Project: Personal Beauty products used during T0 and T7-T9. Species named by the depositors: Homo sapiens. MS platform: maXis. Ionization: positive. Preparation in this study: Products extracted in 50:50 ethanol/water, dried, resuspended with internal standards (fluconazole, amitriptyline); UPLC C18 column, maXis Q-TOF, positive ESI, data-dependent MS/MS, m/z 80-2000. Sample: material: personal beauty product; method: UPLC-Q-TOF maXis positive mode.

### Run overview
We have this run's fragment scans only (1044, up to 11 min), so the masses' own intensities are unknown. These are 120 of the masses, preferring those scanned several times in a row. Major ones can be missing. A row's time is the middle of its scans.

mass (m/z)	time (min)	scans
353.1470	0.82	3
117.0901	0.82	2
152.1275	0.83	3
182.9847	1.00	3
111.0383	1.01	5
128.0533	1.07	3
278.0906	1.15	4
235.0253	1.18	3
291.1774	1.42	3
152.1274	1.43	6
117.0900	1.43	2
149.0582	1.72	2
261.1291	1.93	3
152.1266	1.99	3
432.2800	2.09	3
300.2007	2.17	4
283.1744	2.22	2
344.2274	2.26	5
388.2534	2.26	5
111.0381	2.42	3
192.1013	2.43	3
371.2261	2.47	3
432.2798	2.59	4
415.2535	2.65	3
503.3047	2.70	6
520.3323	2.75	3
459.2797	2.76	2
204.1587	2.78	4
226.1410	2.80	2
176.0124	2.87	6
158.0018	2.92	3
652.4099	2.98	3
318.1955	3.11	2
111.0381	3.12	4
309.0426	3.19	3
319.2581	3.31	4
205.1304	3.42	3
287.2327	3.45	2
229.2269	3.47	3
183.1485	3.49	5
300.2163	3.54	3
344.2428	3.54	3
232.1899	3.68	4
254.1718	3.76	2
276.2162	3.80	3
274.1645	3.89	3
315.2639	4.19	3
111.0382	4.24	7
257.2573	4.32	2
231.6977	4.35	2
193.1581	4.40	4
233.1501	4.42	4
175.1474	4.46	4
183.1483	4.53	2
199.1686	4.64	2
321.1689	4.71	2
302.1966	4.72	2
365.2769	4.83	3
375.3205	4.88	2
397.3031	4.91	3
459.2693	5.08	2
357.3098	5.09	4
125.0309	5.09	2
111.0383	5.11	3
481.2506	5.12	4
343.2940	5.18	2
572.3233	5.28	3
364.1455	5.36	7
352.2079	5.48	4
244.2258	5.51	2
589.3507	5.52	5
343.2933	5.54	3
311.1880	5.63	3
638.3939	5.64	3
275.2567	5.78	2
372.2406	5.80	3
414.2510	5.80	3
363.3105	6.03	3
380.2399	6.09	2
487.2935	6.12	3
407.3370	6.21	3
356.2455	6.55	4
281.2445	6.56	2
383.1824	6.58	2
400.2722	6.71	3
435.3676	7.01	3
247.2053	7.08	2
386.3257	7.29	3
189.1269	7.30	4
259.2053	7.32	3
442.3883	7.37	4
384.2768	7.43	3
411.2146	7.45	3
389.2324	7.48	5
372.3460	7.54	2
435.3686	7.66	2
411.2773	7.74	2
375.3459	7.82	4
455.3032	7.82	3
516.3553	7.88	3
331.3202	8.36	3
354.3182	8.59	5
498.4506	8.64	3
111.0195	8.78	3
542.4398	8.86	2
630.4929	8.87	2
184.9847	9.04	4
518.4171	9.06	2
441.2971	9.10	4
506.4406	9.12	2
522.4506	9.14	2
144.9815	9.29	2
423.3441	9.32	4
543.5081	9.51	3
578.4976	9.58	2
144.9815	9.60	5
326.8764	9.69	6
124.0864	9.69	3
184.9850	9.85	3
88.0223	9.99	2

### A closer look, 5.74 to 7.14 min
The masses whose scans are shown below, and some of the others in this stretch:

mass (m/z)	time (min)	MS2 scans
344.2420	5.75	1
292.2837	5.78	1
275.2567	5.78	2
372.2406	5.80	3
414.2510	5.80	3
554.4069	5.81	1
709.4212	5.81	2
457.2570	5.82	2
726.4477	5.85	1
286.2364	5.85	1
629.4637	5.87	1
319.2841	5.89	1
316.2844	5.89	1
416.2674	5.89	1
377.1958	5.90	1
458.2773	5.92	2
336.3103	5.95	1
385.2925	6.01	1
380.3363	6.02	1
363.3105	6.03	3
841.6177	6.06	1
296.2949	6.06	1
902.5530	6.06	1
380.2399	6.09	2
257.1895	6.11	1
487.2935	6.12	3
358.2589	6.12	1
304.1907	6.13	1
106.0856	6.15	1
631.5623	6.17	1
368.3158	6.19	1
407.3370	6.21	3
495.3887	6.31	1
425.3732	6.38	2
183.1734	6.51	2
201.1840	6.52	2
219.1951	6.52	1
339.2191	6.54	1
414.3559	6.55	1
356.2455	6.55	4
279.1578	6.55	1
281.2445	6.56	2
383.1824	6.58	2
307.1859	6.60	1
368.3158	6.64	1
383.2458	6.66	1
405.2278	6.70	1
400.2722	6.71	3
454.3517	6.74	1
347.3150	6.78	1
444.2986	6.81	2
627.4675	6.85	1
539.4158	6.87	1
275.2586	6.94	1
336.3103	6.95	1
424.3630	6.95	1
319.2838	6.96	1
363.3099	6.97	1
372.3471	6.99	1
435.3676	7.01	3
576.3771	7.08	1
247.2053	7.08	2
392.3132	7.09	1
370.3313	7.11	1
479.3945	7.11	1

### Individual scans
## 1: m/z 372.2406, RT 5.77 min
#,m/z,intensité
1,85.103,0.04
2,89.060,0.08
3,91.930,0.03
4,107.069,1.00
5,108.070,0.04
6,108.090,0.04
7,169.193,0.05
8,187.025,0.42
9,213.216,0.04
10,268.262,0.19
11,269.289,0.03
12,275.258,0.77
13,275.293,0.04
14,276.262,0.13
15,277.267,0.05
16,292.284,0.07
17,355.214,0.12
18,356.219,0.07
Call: Tentatively 2-(2-dodecoxyethoxy)ethyl hydrogen sulfate, CCCCCCCCCCCCOCCOCCOS(=O)(=O)O or a related isomer (C16H34O6S, [M+NH4]+). (p = 0.64). Likely class: Organic sulfuric acids and derivatives.
Fragment ions: m/z 355.214 C16H35O6S+ | m/z 275.258 C16H35O3+ | m/z 107.069 C4H11O3+ | m/z 89.060 C4H9O2+

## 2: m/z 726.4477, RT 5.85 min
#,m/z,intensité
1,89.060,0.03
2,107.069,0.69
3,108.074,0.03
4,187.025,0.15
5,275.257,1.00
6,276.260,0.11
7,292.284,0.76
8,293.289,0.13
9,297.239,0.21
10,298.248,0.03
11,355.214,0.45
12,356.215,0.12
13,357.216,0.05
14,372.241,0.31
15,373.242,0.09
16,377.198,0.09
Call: Elutes with scan 1, and the two masses fit one molecule, C16H34O6S, as [M+NH4]+ there and [2M+NH4]+ here. Tentatively 2-(2-dodecoxyethoxy)ethyl hydrogen sulfate, CCCCCCCCCCCCOCCOCCOS(=O)(=O)O or a related isomer (C16H34O6S, [2M+NH4]+). (p = 0.55). Likely class: Organic sulfuric acids and derivatives. Another ion of the same compound would help confirm this.
Fragment ions: m/z 275.257 C16H35O3+ | m/z 107.069 C4H11O3+

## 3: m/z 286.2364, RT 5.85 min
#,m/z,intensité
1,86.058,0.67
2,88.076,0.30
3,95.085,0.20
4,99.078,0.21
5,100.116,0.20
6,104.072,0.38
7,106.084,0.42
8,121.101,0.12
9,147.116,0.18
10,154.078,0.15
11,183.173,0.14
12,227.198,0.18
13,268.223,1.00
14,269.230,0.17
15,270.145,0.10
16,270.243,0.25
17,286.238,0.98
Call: Ion formula probably C16H32NO3+.

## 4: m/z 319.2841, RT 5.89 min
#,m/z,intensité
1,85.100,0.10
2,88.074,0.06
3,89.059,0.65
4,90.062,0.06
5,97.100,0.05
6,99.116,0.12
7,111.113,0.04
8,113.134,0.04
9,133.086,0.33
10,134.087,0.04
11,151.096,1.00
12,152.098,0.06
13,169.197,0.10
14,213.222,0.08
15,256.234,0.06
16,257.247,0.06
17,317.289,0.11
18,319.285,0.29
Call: Composition C18H39O4+; not identified further. (p = 0.99). Likely class: Organooxygen compounds.
Fragment ions: m/z 319.285 C18H39O4+ precursor | m/z 257.247 C16H33O2+ | m/z 213.222 C14H29O+ | m/z 151.096 C6H15O4+ | m/z 99.116 C7H15+ | m/z 97.100 C7H13+ | m/z 85.100 C6H13+

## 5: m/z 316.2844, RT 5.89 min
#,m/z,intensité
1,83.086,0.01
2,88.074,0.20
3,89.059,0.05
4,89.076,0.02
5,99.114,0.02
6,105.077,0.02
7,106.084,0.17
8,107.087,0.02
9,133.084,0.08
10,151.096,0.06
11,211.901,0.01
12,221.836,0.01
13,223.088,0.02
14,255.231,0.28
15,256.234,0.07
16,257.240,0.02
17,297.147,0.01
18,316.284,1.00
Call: C18H38NO3+; most likely C18H37NO3 as [M+H]+. No structure assigned. (p = 0.97). Likely class: Fatty Acyls.
Fragment ions: m/z 316.284 C18H38NO3+ precursor | m/z 255.231 C16H31O2+ | m/z 88.074 C4H10NO+ | m/z 83.086 C6H11+
Chance of each structure for C18H37NO3 [M+H]+: N,N-bis(2-hydroxyethyl)tetradecanamide, CCCCCCCCCCCCCC(=O)N(CCO)CCO, p=38% | not listed, p=62%

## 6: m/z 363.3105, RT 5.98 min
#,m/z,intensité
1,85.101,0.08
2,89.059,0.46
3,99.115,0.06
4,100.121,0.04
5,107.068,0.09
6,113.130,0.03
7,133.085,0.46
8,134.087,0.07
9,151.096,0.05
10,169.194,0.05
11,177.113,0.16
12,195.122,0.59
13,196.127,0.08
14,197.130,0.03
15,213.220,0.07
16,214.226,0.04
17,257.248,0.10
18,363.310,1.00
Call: Level 3: C20H42O5 | [M+H]+ | 3,6,9,12-Tetraoxatetracosan-1-ol or isomer | CCCCCCCCCCCCOCCOCCOCCOCCO Chain, branch and double-bond positions are not determined.
Fragment ions: m/z 363.310 C20H43O5+ precursor | m/z 257.248 C16H33O2+ | m/z 213.220 C14H29O+ | m/z 195.122 C8H19O5+ | m/z 169.194 C12H25+ | m/z 151.096 C6H15O4+

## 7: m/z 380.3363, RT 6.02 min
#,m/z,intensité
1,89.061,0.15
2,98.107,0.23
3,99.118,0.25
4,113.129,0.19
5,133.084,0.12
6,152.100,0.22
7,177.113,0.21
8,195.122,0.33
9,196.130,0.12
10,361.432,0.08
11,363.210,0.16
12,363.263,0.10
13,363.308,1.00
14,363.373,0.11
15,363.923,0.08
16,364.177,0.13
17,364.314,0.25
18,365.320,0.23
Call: Elutes with scan 6, and together they fit one molecule, C20H42O5, as [M+H]+ there and [M+NH4]+ here. Likely 3,6,9,12-Tetraoxatetracosan-1-ol, CCCCCCCCCCCCOCCOCCOCCOCCO or a close isomer (C20H42O5, [M+NH4]+). (p = 0.81).
Fragment ions: m/z 363.308 C20H43O5+ | m/z 195.122 C8H19O5+ | m/z 99.118 C7H15+

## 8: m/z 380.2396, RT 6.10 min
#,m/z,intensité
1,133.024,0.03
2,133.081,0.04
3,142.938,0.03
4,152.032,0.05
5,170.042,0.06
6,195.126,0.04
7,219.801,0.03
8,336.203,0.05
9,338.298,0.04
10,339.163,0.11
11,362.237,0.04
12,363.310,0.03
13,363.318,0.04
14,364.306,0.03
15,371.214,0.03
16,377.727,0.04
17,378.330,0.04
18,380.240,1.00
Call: Composition C19H35NNaO5+; not identified further. Another ion of the same compound would help confirm this.

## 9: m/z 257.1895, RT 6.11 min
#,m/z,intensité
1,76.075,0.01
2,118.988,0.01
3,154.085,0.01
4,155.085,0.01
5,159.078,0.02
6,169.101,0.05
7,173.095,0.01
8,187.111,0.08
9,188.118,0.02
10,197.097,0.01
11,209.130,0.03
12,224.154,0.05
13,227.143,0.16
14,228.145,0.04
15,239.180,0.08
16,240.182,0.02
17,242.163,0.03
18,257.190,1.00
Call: C18H25O+; most likely C18H24O as [M+H]+. No structure assigned. (p = 0.91).
Fragment ions: m/z 257.190 C18H25O+ precursor | m/z 239.180 C18H23+ | m/z 227.143 C16H19O+ | m/z 187.111 C13H15O+ | m/z 173.095 C12H13O+ | m/z 169.101 C13H13+ | m/z 155.085 C12H11+
Chance of each structure for C18H24O [M+H]+: 4,6,6,7,8,8-hexamethyl-2,7-dihydro-1H-as-indacen-3-one, Cc1cc2c(c3c1C(=O)CC3)C(C)(C)C(C)C2(C)C, p=11% | CC1Cc2cc3c(cc2C1=O)C(C)(C)CCC3(C)C, p=5% | not listed, p=84%

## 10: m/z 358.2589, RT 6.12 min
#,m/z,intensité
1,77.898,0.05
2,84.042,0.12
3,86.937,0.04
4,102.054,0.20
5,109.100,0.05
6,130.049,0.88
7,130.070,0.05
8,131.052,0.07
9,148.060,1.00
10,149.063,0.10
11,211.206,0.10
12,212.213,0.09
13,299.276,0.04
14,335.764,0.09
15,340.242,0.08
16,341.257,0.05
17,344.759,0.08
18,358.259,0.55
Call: Likely 2-(tetradecanoylamino)pentanedioic acid, CCCCCCCCCCCCCC(=O)NC(CCC(=O)O)C(=O)O or a close isomer (C19H35NO5, [M+H]+). (p = 0.79). Likely class: Carboxylic acids and derivatives.
Fragment ions: m/z 358.259 C19H36NO5+ precursor | m/z 211.206 C14H27O+ | m/z 148.060 C5H10NO4+ | m/z 130.049 C5H8NO3+ | m/z 109.100 C8H13+ | m/z 102.054 C4H8NO2+

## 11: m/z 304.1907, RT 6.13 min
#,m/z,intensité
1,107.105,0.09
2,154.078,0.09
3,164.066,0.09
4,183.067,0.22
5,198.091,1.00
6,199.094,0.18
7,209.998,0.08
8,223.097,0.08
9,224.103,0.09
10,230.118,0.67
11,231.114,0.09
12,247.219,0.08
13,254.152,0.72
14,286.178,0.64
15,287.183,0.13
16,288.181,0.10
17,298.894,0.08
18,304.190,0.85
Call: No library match. Formula candidates: C18H26NO3+ 0.87. If right, neutral C18H25NO3, [M+H]+. If C18H26NO3+: assigned product ions: 286.178 C18H24NO2+, 254.152 C17H20NO+, 230.118 C14H16NO2+. Mass differences fit H2O to 286.178.

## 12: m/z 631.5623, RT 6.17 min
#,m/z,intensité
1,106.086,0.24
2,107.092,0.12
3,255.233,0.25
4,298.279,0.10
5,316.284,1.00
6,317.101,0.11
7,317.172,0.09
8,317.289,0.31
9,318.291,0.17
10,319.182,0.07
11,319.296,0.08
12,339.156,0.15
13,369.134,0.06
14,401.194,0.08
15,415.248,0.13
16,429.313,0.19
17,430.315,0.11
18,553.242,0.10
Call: Ion formula probably C36H75N2O6+. Another ion of the same compound would help confirm this. (p = 0.65).
Fragment ions: m/z 316.284 C18H38NO3+ | m/z 255.233 C16H31O2+ | m/z 106.086 C4H12NO2+

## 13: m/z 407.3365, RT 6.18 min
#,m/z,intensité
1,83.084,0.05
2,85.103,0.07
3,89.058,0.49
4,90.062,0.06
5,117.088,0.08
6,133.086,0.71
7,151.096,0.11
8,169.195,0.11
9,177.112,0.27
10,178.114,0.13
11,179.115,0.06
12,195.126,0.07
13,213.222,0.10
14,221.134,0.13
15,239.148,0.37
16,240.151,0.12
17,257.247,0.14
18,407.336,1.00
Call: Level 3: C22H46O6 | [M+H]+ | Laureth-5 or isomer | CCCCCCCCCCCCOCCOCCOCCOCCOCCO The spectrum does not place double bonds or branches. Compound class: Organic oxygen compounds > Organooxygen compounds.
Fragment ions: m/z 407.336 C22H47O6+ precursor | m/z 239.148 C10H23O6+ | m/z 169.195 C12H25+ | m/z 151.096 C6H15O4+

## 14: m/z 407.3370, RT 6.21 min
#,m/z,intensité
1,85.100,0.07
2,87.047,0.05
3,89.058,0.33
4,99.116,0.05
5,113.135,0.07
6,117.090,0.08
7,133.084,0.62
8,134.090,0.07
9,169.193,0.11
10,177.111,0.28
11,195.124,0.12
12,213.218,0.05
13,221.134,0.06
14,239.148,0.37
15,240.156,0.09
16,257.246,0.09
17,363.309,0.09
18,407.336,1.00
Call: Formula C22H46O6, ion [M+H]+. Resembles Laureth-5 (C(CCCCC)CCCCCCOCCOCCOCCOCCOCCO) but not peak for peak; possibly an isomer. Chain, branch and double-bond positions are not determined. (Organooxygen compounds).
Fragment ions: m/z 407.336 C22H47O6+ precursor | m/z 239.148 C10H23O6+ | m/z 195.124 C8H19O5+ | m/z 117.090 C6H13O2+ | m/z 99.116 C7H15+

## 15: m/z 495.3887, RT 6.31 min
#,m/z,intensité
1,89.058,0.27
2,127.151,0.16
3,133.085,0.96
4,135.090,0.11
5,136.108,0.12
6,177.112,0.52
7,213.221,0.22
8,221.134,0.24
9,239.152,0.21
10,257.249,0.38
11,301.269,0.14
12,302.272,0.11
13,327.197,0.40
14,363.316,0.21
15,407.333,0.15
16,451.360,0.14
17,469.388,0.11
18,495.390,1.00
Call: C26H55O8+; most likely C26H54O8 as [M+H]+. No structure assigned. (p = 0.93). Likely class: Organooxygen compounds.
Fragment ions: m/z 495.390 C26H55O8+ precursor | m/z 451.360 C24H51O7+ | m/z 407.333 C22H47O6+ | m/z 257.249 C16H33O2+ | m/z 213.221 C14H29O+ | m/z 177.112 C8H17O4+ | m/z 133.085 C6H13O3+

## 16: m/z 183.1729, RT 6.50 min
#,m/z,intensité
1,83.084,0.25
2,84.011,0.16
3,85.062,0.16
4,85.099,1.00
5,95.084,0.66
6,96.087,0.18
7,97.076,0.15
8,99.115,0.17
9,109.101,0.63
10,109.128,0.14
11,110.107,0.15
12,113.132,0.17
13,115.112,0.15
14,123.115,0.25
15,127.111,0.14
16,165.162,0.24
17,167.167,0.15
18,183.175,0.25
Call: Ion formula probably C12H23O+. This scan alone may not settle the call. Much of the strong signal is not assigned to this ion.

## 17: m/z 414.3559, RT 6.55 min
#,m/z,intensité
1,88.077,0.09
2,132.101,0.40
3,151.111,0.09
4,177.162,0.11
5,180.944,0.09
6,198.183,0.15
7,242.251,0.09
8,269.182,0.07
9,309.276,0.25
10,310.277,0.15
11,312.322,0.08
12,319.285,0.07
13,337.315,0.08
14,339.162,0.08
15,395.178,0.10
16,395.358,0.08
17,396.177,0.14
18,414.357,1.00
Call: Ion formula probably C24H48NO4+. This scan alone may not settle the call.

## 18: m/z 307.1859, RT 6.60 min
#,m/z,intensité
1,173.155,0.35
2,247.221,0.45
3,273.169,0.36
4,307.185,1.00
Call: Composition C16H28NaO4+; not identified further. Another ion of the same compound would help confirm this.

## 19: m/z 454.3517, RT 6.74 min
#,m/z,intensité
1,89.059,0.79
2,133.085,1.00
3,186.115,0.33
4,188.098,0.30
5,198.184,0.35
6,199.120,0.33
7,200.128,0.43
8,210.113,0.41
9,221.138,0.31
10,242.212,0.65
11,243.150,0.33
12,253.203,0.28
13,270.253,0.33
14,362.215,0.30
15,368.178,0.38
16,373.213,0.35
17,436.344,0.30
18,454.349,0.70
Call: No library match. No confident formula. Small ions: 89.059 C4H9O2+. Possible markers: 89.059 (polyethylene glycol unit).

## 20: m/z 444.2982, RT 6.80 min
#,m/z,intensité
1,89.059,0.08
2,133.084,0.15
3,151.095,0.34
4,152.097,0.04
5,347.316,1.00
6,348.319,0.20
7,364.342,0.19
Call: C20H46NO7S+; most likely C20H42O7S as [M+NH4]+. No structure assigned. (p = 0.96). Likely class: Organic sulfuric acids and derivatives.
Fragment ions: m/z 347.316 C20H43O4+ | m/z 151.095 C6H15O4+ | m/z 133.084 C6H13O3+ | m/z 89.059 C4H9O2+
Chance of each structure for C20H42O7S [M+NH4]+: 2-[2-(2-tetradecoxyethoxy)ethoxy]ethyl hydrogen sulfate, CCCCCCCCCCCCCCOCCOCCOCCOS(=O)(=O)O, p=50% | not listed, p=50%

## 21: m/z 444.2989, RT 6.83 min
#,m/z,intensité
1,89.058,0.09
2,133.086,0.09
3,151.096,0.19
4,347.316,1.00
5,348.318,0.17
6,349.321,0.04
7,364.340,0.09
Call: C20H46NO7S+; most likely C20H42O7S as [M+NH4]+. No structure assigned. (p = 0.97). Likely class: Organic sulfuric acids and derivatives.
Fragment ions: m/z 347.316 C20H43O4+ | m/z 151.096 C6H15O4+ | m/z 133.086 C6H13O3+
Chance of each structure for C20H42O7S [M+NH4]+: 2-[2-(2-tetradecoxyethoxy)ethoxy]ethyl hydrogen sulfate, CCCCCCCCCCCCCCOCCOCCOCCOS(=O)(=O)O, p=50% | not listed, p=50%

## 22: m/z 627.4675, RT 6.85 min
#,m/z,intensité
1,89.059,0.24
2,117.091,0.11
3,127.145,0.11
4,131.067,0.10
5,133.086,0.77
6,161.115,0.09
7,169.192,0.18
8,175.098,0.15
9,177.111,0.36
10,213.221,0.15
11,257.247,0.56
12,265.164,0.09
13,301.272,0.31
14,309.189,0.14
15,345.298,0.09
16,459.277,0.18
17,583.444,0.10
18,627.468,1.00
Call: C32H67O11+; most likely C32H66O11 as [M+H]+. No structure assigned. (p = 0.93). Likely class: Organooxygen compounds.
Fragment ions: m/z 627.468 C32H67O11+ precursor | m/z 583.444 C30H63O10+ | m/z 459.277 C20H43O11+ | m/z 345.298 C20H41O4+ | m/z 309.189 C14H29O7+ | m/z 301.272 C18H37O3+ | m/z 265.164 C12H25O6+ | m/z 257.247 C16H33O2+ | m/z 213.221 C14H29O+ | m/z 177.111 C8H17O4+ | m/z 133.086 C6H13O3+ | m/z 117.091 C6H13O2+ | m/z 89.059 C4H9O2+
Chance of each structure for C32H66O11 [M+H]+: CCCCCCCCCCCCOCCOCCOCCOCCOCCOCCOCCOCCOCCOCCO, p=46% | not listed, p=54%

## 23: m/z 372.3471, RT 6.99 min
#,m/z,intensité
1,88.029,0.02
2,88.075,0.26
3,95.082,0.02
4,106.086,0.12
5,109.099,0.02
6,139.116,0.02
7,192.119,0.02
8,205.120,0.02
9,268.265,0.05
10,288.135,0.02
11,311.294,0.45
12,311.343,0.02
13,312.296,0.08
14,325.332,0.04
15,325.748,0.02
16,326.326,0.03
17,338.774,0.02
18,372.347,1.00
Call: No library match. Formula candidates: C22H46NO3+ 0.71. If right, neutral C22H45NO3, [M+H]+. If C22H46NO3+: assigned ions: 311.294 C20H39O2+, 268.265 C17H34NO+, 106.086 C4H12NO2+, 88.075 C4H10NO+.

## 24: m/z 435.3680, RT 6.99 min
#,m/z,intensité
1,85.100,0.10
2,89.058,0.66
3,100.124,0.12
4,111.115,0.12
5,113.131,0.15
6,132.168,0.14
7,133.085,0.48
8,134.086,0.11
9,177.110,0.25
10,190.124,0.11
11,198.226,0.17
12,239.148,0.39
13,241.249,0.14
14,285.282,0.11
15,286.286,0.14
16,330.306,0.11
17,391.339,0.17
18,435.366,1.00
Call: Ion formula probably C24H51O6+. This scan alone may not settle the call.

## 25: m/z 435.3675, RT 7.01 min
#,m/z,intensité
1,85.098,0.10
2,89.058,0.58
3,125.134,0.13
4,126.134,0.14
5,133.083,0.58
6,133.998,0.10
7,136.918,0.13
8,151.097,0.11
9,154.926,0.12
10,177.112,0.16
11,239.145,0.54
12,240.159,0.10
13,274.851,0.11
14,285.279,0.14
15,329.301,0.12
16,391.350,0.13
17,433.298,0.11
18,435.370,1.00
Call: Composition C24H51O6+; not identified further. This scan alone may not settle the call.

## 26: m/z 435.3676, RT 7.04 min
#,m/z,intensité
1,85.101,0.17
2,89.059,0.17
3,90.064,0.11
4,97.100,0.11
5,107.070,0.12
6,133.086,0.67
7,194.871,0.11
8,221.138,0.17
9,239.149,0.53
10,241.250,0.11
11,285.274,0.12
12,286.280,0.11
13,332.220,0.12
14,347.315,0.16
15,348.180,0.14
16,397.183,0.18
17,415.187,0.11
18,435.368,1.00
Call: C24H51O6+; most likely C24H50O6 as [M+H]+. No structure assigned. (p = 0.84).
Fragment ions: m/z 435.368 C24H51O6+ precursor | m/z 347.315 C20H43O4+ | m/z 241.250 C16H33O+ | m/z 239.149 C10H23O6+ | m/z 107.070 C4H11O3+ | m/z 97.100 C7H13+ | m/z 85.101 C6H13+
Chance of each structure for C24H50O6 [M+H]+: CCCCCCCCCCCCCCOCCOCCOCCOCCOCCO, p=38% | CCCCCCCCOCCOCCOCCOCCOCCOCCCCCC, p=10% | CCCCCCCOCCOCCOCCOCCOCCOCCCCCCC, p=8% | CCCCCCCCCCOCCOCCOCCOCCOCCOCCCC, p=4% | 2-[2-(3-hexadecylperoxy-2-methoxypropoxy)ethoxy]ethanol, CCCCCCCCCCCCCCCCOOCC(COCCOCCO)OC, p=3% | not listed, p=37%

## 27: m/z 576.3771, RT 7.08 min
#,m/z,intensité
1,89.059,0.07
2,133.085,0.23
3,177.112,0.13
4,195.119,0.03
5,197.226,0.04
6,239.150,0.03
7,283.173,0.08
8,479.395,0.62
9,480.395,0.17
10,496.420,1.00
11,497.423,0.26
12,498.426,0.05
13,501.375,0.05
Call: Ion formula probably C26H58NO10S+.

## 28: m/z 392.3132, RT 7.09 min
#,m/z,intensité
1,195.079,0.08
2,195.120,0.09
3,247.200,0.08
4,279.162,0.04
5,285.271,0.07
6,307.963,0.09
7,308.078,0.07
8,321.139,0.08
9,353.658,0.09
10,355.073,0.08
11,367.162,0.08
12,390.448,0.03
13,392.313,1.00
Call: Composition C22H43NNaO3+; not identified further. Another ion of the same compound would help confirm this.

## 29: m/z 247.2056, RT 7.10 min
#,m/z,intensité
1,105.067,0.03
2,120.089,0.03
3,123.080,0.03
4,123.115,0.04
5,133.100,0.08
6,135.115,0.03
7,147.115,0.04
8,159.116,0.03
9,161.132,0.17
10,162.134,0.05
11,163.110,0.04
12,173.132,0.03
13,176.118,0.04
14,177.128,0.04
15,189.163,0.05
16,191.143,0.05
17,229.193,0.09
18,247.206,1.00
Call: Composition C17H27O+; not identified further. (p = 0.99).
Fragment ions: m/z 247.206 C17H27O+ precursor | m/z 229.193 C17H25+ | m/z 191.143 C13H19O+ | m/z 189.163 C14H21+ | m/z 177.128 C12H17O+ | m/z 173.132 C13H17+ | m/z 163.110 C11H15O+ | m/z 161.132 C12H17+ | m/z 159.116 C12H15+ | m/z 147.115 C11H15+ | m/z 133.100 C10H13+ | m/z 123.080 C8H11O+

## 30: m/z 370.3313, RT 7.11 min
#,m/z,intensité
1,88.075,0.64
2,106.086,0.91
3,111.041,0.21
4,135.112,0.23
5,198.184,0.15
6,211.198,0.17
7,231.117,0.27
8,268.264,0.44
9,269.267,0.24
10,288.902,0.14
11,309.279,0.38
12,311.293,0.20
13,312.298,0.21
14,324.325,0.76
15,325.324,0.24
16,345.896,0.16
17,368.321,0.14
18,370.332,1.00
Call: Composition C22H44NO3+; not identified further. (p = 0.95).
Fragment ions: m/z 370.332 C22H44NO3+ precursor | m/z 324.325 C21H42NO+ | m/z 311.293 C20H39O2+ | m/z 309.279 C20H37O2+ | m/z 268.264 C17H34NO+ | m/z 198.184 C12H24NO+ | m/z 106.086 C4H12NO2+ | m/z 88.075 C4H10NO+

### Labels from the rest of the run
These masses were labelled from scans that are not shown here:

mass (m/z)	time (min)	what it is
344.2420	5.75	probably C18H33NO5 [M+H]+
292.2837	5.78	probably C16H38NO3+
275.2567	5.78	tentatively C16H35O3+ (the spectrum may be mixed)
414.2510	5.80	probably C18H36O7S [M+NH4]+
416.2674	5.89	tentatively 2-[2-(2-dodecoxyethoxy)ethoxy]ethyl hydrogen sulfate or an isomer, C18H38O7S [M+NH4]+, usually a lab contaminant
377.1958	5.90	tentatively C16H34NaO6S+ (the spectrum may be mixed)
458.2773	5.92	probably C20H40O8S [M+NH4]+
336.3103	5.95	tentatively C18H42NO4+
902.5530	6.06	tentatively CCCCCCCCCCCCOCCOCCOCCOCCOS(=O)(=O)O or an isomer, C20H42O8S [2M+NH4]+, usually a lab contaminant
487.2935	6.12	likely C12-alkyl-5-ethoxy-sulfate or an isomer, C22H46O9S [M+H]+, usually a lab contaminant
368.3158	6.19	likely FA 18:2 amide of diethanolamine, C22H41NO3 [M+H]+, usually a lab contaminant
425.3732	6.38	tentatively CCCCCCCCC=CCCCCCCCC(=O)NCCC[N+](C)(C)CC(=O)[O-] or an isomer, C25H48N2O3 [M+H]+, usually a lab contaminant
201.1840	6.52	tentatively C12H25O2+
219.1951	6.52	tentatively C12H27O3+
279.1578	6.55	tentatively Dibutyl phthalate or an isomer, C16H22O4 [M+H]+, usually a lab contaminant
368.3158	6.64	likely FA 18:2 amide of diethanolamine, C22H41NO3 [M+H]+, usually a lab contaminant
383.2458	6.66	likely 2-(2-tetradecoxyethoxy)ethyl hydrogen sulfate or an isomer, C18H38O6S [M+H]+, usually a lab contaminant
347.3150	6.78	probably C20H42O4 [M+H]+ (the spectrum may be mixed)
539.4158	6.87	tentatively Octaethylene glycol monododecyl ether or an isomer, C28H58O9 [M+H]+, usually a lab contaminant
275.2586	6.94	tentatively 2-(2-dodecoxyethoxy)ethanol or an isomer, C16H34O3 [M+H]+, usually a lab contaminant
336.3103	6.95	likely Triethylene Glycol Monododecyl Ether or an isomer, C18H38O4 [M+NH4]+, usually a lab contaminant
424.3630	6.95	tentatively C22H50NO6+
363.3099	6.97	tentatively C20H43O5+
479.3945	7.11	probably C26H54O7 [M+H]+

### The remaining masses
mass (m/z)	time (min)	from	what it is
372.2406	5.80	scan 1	tentatively 2-(2-dodecoxyethoxy)ethyl hydrogen sulfate or an isomer, C16H34O6S [M+NH4]+, usually a lab contaminant
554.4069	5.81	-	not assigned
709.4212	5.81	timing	probably [2M+H]+ of the molecule that gives 372.2406 (tentatively 2-(2-dodecoxyethoxy)ethyl hydrogen sulfate or an isomer), usually a lab contaminant
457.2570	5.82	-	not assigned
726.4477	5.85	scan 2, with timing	probably [2M+NH4]+ of the molecule that gives 372.2406 (tentatively 2-(2-dodecoxyethoxy)ethyl hydrogen sulfate or an isomer), usually a lab contaminant
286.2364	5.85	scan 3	tentatively C16H32NO3+
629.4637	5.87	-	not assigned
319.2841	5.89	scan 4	C18H39O4+
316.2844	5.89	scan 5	probably C18H37NO3 [M+H]+
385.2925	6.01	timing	probably [M+Na]+ of the molecule that gives 380.3363 (likely 3,6,9,12-Tetraoxatetracosan-1-ol or an isomer), usually a lab contaminant
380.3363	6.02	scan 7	likely 3,6,9,12-Tetraoxatetracosan-1-ol or an isomer, C20H42O5 [M+NH4]+, usually a lab contaminant
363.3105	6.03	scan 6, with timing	probably [M+H]+ of the molecule that gives 380.3363 (likely 3,6,9,12-Tetraoxatetracosan-1-ol or an isomer), usually a lab contaminant
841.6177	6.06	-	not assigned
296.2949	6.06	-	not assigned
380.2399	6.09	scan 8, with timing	probably [M+Na]+ of the molecule that gives 358.2589 (likely 2-(tetradecanoylamino)pentanedioic acid or an isomer)
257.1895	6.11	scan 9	probably C18H24O [M+H]+
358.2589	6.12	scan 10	likely 2-(tetradecanoylamino)pentanedioic acid or an isomer, C19H35NO5 [M+H]+
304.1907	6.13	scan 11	not assigned
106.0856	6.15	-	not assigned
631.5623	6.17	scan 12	tentatively C36H75N2O6+
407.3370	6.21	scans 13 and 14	tentatively Laureth-5 or an isomer, C22H46O6 [M+H]+, usually a lab contaminant
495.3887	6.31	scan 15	probably C26H54O8 [M+H]+
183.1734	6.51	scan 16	tentatively C12H23O+ (the spectrum may be mixed)
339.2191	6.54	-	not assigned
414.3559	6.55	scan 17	tentatively C24H48NO4+
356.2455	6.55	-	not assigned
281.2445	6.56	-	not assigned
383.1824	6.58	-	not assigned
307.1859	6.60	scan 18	probably C16H28NaO4+
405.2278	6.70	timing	probably [M+Na]+ of the molecule that gives 383.2458 (C18H38O6S), usually a lab contaminant
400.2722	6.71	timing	probably [M+NH4]+ of the molecule that gives 383.2458 (C18H38O6S), usually a lab contaminant
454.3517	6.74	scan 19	not assigned
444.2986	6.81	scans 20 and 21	probably C20H42O7S [M+NH4]+
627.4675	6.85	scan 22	probably C32H66O11 [M+H]+
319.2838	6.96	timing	probably [M+H]+ of the molecule that gives 336.3103 (likely Triethylene Glycol Monododecyl Ether or an isomer), usually a lab contaminant
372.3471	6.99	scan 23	not assigned
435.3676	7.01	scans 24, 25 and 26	probably C24H50O6 [M+H]+
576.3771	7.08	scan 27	tentatively C26H58NO10S+
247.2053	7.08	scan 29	C17H27O+
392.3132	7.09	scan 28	probably C22H43NNaO3+
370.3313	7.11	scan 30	C22H44NO3+

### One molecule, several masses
- At 5.80 min, 3 masses probably come from one molecule, tentatively 2-(2-dodecoxyethoxy)ethyl hydrogen sulfate or an isomer (C16H34O6S), usually a lab contaminant: 372.2406 [M+NH4]+, 709.4212 [2M+H]+ and 726.4477 [2M+NH4]+.
- At 6.02 min, 3 masses probably come from one molecule, likely 3,6,9,12-Tetraoxatetracosan-1-ol or an isomer (C20H42O5), usually a lab contaminant: 380.3363 [M+NH4]+, 363.3105 [M+H]+ and 385.2925 [M+Na]+.
- At 6.12 min, 2 masses probably come from one molecule, likely 2-(tetradecanoylamino)pentanedioic acid or an isomer (C19H35NO5): 358.2589 [M+H]+ and 380.2399 [M+Na]+.
- At 6.66 min, 3 masses probably come from one molecule, likely 2-(2-tetradecoxyethoxy)ethyl hydrogen sulfate or an isomer (C18H38O6S), usually a lab contaminant: 383.2458 [M+H]+, 405.2278 [M+Na]+ and 400.2722 [M+NH4]+.
- At 6.95 min, 2 masses probably come from one molecule, likely Triethylene Glycol Monododecyl Ether or an isomer (C18H38O4), usually a lab contaminant: 336.3103 [M+NH4]+ and 319.2838 [M+H]+.